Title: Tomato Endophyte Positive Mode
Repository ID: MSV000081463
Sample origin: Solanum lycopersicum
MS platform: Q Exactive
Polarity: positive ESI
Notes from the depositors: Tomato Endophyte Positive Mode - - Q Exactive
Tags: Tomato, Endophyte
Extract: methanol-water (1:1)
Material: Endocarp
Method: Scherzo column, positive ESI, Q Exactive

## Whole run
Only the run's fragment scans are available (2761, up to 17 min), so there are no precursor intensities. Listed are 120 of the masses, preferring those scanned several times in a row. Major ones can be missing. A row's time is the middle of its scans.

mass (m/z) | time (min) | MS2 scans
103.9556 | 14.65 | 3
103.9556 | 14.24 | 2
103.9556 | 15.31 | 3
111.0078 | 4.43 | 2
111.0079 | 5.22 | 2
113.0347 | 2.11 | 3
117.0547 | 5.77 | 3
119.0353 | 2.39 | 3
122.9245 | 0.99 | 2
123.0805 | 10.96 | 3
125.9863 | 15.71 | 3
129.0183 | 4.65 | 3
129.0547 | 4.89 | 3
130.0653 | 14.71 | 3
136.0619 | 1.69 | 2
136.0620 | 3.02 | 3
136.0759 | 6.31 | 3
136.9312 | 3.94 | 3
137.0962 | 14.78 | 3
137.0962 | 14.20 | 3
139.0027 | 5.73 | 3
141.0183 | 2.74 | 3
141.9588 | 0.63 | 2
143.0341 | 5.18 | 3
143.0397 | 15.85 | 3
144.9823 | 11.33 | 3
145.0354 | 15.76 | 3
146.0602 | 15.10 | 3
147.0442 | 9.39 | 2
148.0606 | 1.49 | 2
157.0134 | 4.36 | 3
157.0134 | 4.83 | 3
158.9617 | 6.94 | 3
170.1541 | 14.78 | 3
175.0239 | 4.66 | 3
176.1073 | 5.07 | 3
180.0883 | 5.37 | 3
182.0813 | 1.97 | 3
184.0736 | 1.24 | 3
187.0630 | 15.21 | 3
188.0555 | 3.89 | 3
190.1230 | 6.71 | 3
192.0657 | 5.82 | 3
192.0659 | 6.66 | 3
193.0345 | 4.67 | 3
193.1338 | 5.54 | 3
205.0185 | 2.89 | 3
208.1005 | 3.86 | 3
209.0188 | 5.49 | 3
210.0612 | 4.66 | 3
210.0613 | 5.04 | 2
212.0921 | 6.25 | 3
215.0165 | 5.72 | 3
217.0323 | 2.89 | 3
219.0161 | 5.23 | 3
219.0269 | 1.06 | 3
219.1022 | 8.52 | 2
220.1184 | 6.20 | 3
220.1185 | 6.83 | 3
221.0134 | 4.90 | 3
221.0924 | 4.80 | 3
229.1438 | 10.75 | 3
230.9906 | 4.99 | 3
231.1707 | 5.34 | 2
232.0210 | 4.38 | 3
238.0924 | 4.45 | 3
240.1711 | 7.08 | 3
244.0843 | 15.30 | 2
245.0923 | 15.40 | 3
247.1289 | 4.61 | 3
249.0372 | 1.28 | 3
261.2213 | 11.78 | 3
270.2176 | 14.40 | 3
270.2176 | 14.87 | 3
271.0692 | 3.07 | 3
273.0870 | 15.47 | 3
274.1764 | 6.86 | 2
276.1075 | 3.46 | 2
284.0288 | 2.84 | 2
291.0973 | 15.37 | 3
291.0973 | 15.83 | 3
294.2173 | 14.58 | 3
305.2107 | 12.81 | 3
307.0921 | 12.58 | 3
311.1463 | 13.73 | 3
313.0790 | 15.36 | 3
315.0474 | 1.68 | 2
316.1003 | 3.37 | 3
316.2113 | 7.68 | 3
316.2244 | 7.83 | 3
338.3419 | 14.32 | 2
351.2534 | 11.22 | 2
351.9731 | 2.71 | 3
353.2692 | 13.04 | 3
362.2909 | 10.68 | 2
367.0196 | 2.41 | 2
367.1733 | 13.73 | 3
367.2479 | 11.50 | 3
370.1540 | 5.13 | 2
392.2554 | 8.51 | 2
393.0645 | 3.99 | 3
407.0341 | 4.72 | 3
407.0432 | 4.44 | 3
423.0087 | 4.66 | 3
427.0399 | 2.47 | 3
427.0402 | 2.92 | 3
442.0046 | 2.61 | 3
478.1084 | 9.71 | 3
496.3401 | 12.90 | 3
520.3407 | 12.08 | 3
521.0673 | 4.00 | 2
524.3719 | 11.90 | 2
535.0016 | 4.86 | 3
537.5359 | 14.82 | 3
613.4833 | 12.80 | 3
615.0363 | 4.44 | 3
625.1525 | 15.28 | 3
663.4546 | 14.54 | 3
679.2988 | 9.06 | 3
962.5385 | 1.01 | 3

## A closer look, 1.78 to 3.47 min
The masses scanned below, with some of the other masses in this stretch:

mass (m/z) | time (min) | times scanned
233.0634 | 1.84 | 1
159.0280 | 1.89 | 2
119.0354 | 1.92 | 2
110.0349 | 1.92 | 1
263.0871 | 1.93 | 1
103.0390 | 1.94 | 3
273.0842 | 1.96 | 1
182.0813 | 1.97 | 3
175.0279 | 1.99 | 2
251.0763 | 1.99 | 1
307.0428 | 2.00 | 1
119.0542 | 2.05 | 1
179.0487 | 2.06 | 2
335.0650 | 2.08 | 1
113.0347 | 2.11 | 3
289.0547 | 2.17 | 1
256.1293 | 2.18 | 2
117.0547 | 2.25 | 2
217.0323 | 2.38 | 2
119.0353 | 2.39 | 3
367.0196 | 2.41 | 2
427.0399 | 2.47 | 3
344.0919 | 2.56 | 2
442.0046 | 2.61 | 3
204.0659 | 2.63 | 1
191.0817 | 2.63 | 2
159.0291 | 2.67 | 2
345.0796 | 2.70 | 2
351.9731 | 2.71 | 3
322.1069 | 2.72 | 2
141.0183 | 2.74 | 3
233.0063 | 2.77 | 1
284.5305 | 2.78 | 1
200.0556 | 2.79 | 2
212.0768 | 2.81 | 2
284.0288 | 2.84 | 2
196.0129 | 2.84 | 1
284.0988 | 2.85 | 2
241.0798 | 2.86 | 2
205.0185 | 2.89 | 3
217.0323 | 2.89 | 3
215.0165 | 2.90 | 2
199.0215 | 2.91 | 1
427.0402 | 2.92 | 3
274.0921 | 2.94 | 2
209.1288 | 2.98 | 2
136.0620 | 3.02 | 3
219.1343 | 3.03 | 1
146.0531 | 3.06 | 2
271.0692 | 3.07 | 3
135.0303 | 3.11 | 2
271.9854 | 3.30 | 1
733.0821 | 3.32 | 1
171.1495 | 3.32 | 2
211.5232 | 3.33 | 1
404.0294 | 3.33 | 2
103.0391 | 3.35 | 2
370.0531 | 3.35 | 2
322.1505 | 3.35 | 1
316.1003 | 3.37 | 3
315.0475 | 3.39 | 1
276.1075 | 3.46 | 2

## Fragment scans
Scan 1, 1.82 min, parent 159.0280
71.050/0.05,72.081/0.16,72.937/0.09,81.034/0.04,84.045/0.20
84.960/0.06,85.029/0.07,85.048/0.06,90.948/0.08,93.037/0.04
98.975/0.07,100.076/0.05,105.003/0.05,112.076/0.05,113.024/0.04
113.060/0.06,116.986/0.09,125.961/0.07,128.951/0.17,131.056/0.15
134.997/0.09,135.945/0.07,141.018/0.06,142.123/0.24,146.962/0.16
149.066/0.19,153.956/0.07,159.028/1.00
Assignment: Reads as inorganic or metal-containing ion. This scan alone may not settle the call. Confidence 0.78.

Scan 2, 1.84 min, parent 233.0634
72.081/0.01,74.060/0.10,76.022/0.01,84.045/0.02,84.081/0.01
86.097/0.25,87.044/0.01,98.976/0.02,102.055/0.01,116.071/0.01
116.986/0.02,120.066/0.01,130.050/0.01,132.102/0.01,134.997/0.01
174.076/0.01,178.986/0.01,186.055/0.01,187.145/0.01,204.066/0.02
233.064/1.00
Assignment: By mass alone: 84.045 C4H6NO+, 74.060 C3H8NO+.

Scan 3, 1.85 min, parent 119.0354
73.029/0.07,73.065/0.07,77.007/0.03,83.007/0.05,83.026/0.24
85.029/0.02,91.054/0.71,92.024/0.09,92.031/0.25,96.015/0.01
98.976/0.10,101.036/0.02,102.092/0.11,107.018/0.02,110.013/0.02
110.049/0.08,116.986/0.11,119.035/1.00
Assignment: Composition C5H3N4+; not identified further. This ion alone may not settle the call.

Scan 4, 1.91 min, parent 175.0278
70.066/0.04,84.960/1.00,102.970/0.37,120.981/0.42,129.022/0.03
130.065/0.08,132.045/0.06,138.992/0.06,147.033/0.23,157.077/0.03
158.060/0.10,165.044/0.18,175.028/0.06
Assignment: Reads as calcium adduct ion (CaC5H11O4+). Confidence 0.74.

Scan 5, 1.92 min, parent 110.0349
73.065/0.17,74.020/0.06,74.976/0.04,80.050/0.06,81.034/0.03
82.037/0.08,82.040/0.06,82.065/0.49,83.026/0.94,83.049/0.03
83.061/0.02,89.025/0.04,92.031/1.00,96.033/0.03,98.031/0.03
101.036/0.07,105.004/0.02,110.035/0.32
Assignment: Ion formula probably C4H4N3O+. May be an in-source fragment.

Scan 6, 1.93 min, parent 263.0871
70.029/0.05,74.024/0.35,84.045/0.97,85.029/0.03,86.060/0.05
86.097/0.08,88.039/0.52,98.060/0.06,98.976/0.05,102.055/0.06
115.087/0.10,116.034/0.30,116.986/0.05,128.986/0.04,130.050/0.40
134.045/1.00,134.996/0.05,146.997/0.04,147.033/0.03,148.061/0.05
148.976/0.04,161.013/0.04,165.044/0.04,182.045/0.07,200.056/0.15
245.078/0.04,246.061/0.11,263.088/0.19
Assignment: [M+H]+ of C9H14N2O7; best candidate, uncertain: Glutamylaspartate, NC(CCC(=O)NC(CC(=O)O)C(=O)O)C(=O)O. Confidence 0.66. Class: Carboxylic acids and derivatives.
Peak formulas, by exact mass:
  70.029: C3H4NO+ (C6H11NO6 lost)
  74.024: C2H4NO2+ (C7H11NO5 lost)
  84.045: C4H6NO+ (C5H9NO6 lost)
  86.060: C4H8NO+ (C5H7NO6 lost)
  86.097: C5H12N+ (C4H3NO7 lost)
  88.039: C3H6NO2+ (C6H9NO5 lost)
  98.060: C5H8NO+ (C4H7NO6 lost)
  102.055: C4H8NO2+ (C5H7NO5 lost)
  115.087: C5H11N2O+ (C4H4O6 lost)
  116.034: C4H6NO3+ (C5H9NO4 lost)
  130.050: C5H8NO3+ (C4H7NO4 lost)
  134.045: C4H8NO4+ (C5H7NO3 lost)
  148.061: C5H10NO4+ (C4H5NO3 lost)
  182.045: C8H8NO4+
  200.056: C8H10NO5+ (CH5NO2 lost)
  246.061: C9H12NO7+ (NH3 lost)
  263.088: C9H15N2O7+ (precursor)
Possible structures for C9H14N2O7 [M+H]+ (probability):
  Glutamylaspartate, NC(CCC(=O)NC(CC(=O)O)C(=O)O)C(=O)O (66%)
  none of these (34%)

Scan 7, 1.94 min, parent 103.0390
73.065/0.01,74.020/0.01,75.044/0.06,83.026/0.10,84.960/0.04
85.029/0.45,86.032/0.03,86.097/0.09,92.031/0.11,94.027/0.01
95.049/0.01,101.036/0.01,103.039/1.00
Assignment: Mass differences fit H2O to 85.029, CO to 75.044. By mass alone: 85.029 C4H5O2+, 75.044 C3H7O2+.

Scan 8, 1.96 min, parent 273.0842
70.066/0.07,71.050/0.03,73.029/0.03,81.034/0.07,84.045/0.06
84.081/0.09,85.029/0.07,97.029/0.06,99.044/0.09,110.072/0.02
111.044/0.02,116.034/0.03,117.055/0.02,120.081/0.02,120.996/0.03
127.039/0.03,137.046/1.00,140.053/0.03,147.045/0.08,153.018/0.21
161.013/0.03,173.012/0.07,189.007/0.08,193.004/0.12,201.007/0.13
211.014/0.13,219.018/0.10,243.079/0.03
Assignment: Ion formula probably C12H14N2NaO4+. This ion alone may not settle the call.

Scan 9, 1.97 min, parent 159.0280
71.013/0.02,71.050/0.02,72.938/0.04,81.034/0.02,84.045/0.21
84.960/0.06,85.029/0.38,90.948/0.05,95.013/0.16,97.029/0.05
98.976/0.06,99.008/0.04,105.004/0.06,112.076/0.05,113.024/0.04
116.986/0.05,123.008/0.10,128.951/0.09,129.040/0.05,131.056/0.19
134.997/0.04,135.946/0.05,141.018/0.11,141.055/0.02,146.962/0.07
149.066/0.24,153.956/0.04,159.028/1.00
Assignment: Reads as inorganic or metal-containing ion. This scan alone may not settle the call. Confidence 0.78.

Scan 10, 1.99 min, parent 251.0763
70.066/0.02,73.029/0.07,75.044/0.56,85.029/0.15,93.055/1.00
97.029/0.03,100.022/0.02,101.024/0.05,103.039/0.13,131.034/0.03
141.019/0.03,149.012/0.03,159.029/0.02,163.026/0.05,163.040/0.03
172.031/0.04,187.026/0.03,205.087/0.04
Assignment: Ion formula probably C9H15O8+. Confidence 0.76.
Peak formulas, by exact mass:
  73.029: C3H5O2+ (C6H10O6 lost)
  75.044: C3H7O2+ (C6H8O6 lost)
  85.029: C4H5O2+ (C5H10O6 lost)
  93.055: C3H9O3+ (C6H6O5 lost)
  101.024: C4H5O3+ (C5H10O5 lost)
  103.039: C4H7O3+ (C5H8O5 lost)
Possible structures for C9H14O8 [M+H]+ (probability):
  O=C1OC(C(O)CO)C(OCC(O)CO)=C1O (19%)
  O=C1OC(C(O)CO)C(O)=C1OCC(O)CO (12%)
  O=C1OC(C(CO)OCC(O)CO)C(O)=C1O (5%)
  none of these (64%)

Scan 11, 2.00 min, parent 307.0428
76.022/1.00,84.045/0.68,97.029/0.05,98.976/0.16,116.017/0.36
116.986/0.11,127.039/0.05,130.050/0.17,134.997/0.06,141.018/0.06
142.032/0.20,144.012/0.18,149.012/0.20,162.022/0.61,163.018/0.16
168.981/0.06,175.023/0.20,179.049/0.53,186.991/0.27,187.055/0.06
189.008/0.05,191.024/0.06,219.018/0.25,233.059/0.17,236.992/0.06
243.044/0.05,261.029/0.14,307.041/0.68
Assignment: Ion formula probably C9H16KO9+. This ion alone may not settle the call. Much of the strong signal is not assigned to this ion.

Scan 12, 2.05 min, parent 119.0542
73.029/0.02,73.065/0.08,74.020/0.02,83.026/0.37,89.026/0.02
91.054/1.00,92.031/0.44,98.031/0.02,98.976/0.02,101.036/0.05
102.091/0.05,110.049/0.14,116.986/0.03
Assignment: By mass alone: 73.065 C4H9O+.

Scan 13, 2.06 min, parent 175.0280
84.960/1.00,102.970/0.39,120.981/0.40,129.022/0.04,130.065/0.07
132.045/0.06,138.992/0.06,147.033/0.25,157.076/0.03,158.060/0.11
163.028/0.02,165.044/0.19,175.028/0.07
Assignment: Reads as calcium adduct ion (CaC5H11O4+). Confidence 0.74.

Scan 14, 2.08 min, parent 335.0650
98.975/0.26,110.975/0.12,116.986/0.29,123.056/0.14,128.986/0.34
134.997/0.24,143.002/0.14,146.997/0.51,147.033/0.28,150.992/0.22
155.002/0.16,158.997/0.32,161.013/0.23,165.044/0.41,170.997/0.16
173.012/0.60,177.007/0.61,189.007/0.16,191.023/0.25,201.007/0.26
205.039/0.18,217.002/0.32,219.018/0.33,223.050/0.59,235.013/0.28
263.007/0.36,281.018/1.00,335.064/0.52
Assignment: Reads as metal adduct ion. Confidence 0.82.

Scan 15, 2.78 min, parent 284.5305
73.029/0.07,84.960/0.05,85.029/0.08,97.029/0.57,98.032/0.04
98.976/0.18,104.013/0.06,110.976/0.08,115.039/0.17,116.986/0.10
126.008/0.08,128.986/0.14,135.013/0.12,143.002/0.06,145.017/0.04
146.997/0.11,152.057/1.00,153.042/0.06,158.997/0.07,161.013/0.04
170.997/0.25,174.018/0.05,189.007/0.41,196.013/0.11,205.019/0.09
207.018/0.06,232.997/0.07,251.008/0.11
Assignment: By mass alone: 73.029 C3H5O2+.

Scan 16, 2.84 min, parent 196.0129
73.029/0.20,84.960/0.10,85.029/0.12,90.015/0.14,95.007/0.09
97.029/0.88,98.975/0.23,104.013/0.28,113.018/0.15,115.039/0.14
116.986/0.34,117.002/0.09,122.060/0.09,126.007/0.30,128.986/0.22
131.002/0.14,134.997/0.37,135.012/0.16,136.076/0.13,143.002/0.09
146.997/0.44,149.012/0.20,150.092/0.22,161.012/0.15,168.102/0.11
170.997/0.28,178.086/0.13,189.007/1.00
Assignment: Not annotated.

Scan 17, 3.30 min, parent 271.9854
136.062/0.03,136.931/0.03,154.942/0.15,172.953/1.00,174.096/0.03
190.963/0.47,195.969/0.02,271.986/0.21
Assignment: Reads as inorganic or metal-containing ion. Confidence 0.80.

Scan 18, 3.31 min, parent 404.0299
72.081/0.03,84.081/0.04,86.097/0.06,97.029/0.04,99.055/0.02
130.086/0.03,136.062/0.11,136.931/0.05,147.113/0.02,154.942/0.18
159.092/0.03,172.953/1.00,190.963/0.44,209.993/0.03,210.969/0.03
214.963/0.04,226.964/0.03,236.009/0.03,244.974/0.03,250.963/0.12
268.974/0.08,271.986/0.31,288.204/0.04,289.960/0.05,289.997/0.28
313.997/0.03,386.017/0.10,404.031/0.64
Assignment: Reads as inorganic or metal-containing ion. This scan alone may not settle the call. Confidence 0.51.

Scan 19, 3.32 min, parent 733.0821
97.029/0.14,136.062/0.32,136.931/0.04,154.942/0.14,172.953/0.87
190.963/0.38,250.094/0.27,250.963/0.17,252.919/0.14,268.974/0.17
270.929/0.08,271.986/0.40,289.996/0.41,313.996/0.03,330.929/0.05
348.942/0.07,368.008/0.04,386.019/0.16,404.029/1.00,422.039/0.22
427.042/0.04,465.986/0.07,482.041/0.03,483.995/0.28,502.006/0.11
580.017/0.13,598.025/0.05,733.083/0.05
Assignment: By mass alone: 136.062 C5H6N5+, 97.029 C5H5O2+. Possible markers: 136.062 (protonated adenine).

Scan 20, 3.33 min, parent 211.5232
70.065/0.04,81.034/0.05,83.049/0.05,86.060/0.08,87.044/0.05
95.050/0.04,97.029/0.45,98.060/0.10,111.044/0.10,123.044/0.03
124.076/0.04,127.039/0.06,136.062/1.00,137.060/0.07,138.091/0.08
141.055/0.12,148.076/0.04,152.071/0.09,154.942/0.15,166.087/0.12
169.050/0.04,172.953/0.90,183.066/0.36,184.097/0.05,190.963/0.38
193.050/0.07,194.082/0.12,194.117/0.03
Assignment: Unknown.

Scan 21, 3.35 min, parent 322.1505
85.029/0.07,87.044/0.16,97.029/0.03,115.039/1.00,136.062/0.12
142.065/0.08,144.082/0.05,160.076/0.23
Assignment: Ion formula probably C13H24NO8+. Confidence 0.62.
Peak formulas, by exact mass:
  85.029: C4H5O2+
  87.044: C4H7O2+
  115.039: C5H7O3+
  142.065: C10H8N+
  144.082: C10H10N+
  160.076: C10H10NO+

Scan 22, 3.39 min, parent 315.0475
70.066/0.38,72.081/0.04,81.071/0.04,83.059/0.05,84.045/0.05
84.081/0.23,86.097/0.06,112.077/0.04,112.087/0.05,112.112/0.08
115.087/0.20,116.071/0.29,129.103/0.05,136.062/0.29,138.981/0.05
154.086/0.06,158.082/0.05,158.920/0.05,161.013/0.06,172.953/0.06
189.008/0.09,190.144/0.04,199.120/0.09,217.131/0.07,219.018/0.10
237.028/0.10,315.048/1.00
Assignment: By mass alone: 154.086 C8H12NO2+, 116.071 C5H10NO2+, 112.112 C7H14N+, 112.087 C5H10N3+, 86.097 C5H12N+, 84.081 C5H10N+, 84.045 C4H6NO+, 81.071 C6H9+, 72.081 C4H10N+, 70.066 C4H8N+. Possible markers: 86.097 (leucine or isoleucine immonium), 84.081 (lysine or pipecolate immonium), 70.066 (proline immonium).

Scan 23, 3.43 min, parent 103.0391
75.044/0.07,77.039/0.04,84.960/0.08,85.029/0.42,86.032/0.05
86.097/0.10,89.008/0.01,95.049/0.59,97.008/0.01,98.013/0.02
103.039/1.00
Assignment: Mass differences fit H2O to 85.029, CO to 75.044. By mass alone: 85.029 C4H5O2+, 75.044 C3H7O2+.

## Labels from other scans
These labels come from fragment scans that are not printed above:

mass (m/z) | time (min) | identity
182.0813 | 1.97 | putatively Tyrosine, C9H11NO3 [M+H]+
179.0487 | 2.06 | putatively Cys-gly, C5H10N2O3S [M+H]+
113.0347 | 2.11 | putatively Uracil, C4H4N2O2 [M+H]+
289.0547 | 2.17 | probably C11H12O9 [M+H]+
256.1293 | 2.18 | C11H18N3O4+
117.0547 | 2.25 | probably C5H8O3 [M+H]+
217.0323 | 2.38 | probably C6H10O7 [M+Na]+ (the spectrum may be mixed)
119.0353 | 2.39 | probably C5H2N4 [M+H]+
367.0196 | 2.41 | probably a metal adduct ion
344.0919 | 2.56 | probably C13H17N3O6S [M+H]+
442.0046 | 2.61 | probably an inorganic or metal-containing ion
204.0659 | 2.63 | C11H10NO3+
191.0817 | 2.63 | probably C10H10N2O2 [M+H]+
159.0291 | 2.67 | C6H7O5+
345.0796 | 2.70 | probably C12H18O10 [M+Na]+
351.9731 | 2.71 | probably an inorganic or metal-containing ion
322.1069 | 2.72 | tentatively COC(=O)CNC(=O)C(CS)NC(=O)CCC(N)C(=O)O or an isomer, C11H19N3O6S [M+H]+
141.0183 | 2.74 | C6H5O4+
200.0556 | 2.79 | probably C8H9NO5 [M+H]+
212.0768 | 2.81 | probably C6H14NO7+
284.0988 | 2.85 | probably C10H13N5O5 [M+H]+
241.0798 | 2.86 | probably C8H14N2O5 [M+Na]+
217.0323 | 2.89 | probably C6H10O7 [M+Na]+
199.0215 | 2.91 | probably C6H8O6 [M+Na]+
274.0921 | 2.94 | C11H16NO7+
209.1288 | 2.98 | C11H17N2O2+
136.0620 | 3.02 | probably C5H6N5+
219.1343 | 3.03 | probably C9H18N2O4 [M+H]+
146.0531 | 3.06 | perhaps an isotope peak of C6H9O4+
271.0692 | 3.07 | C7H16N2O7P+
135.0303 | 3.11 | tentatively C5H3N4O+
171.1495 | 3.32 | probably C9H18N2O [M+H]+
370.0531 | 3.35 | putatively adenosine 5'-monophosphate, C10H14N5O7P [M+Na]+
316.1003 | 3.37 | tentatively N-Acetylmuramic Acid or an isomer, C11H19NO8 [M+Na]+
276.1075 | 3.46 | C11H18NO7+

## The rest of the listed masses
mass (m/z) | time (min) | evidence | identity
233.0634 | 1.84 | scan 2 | unknown
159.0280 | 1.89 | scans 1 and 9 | probably an inorganic or metal-containing ion
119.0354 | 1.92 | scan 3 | probably C5H3N4+
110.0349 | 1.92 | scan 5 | tentatively C4H4N3O+
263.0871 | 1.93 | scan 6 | tentatively Glutamylaspartate, C9H14N2O7 [M+H]+
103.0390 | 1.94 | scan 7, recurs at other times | unknown (perhaps background, or a peak's tail)
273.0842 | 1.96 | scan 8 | tentatively C12H14N2NaO4+
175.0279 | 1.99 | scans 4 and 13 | probably a calcium adduct ion
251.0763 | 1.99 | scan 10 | tentatively C9H15O8+
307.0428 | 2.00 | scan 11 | tentatively C9H16KO9+ (the spectrum may be mixed)
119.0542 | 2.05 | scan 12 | unknown
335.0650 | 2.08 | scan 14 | probably a metal adduct ion
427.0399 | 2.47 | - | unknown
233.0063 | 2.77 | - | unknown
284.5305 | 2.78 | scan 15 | unknown
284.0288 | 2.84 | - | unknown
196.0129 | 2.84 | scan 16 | unknown
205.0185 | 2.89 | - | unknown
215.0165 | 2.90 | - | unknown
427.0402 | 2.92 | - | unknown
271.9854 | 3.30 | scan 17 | probably an inorganic or metal-containing ion
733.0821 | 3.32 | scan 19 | unknown
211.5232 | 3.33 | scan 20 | unknown
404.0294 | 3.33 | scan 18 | probably an inorganic or metal-containing ion
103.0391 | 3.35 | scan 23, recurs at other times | unknown (perhaps background, or a peak's tail)
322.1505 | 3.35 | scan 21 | tentatively C13H24NO8+
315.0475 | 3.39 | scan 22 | unknown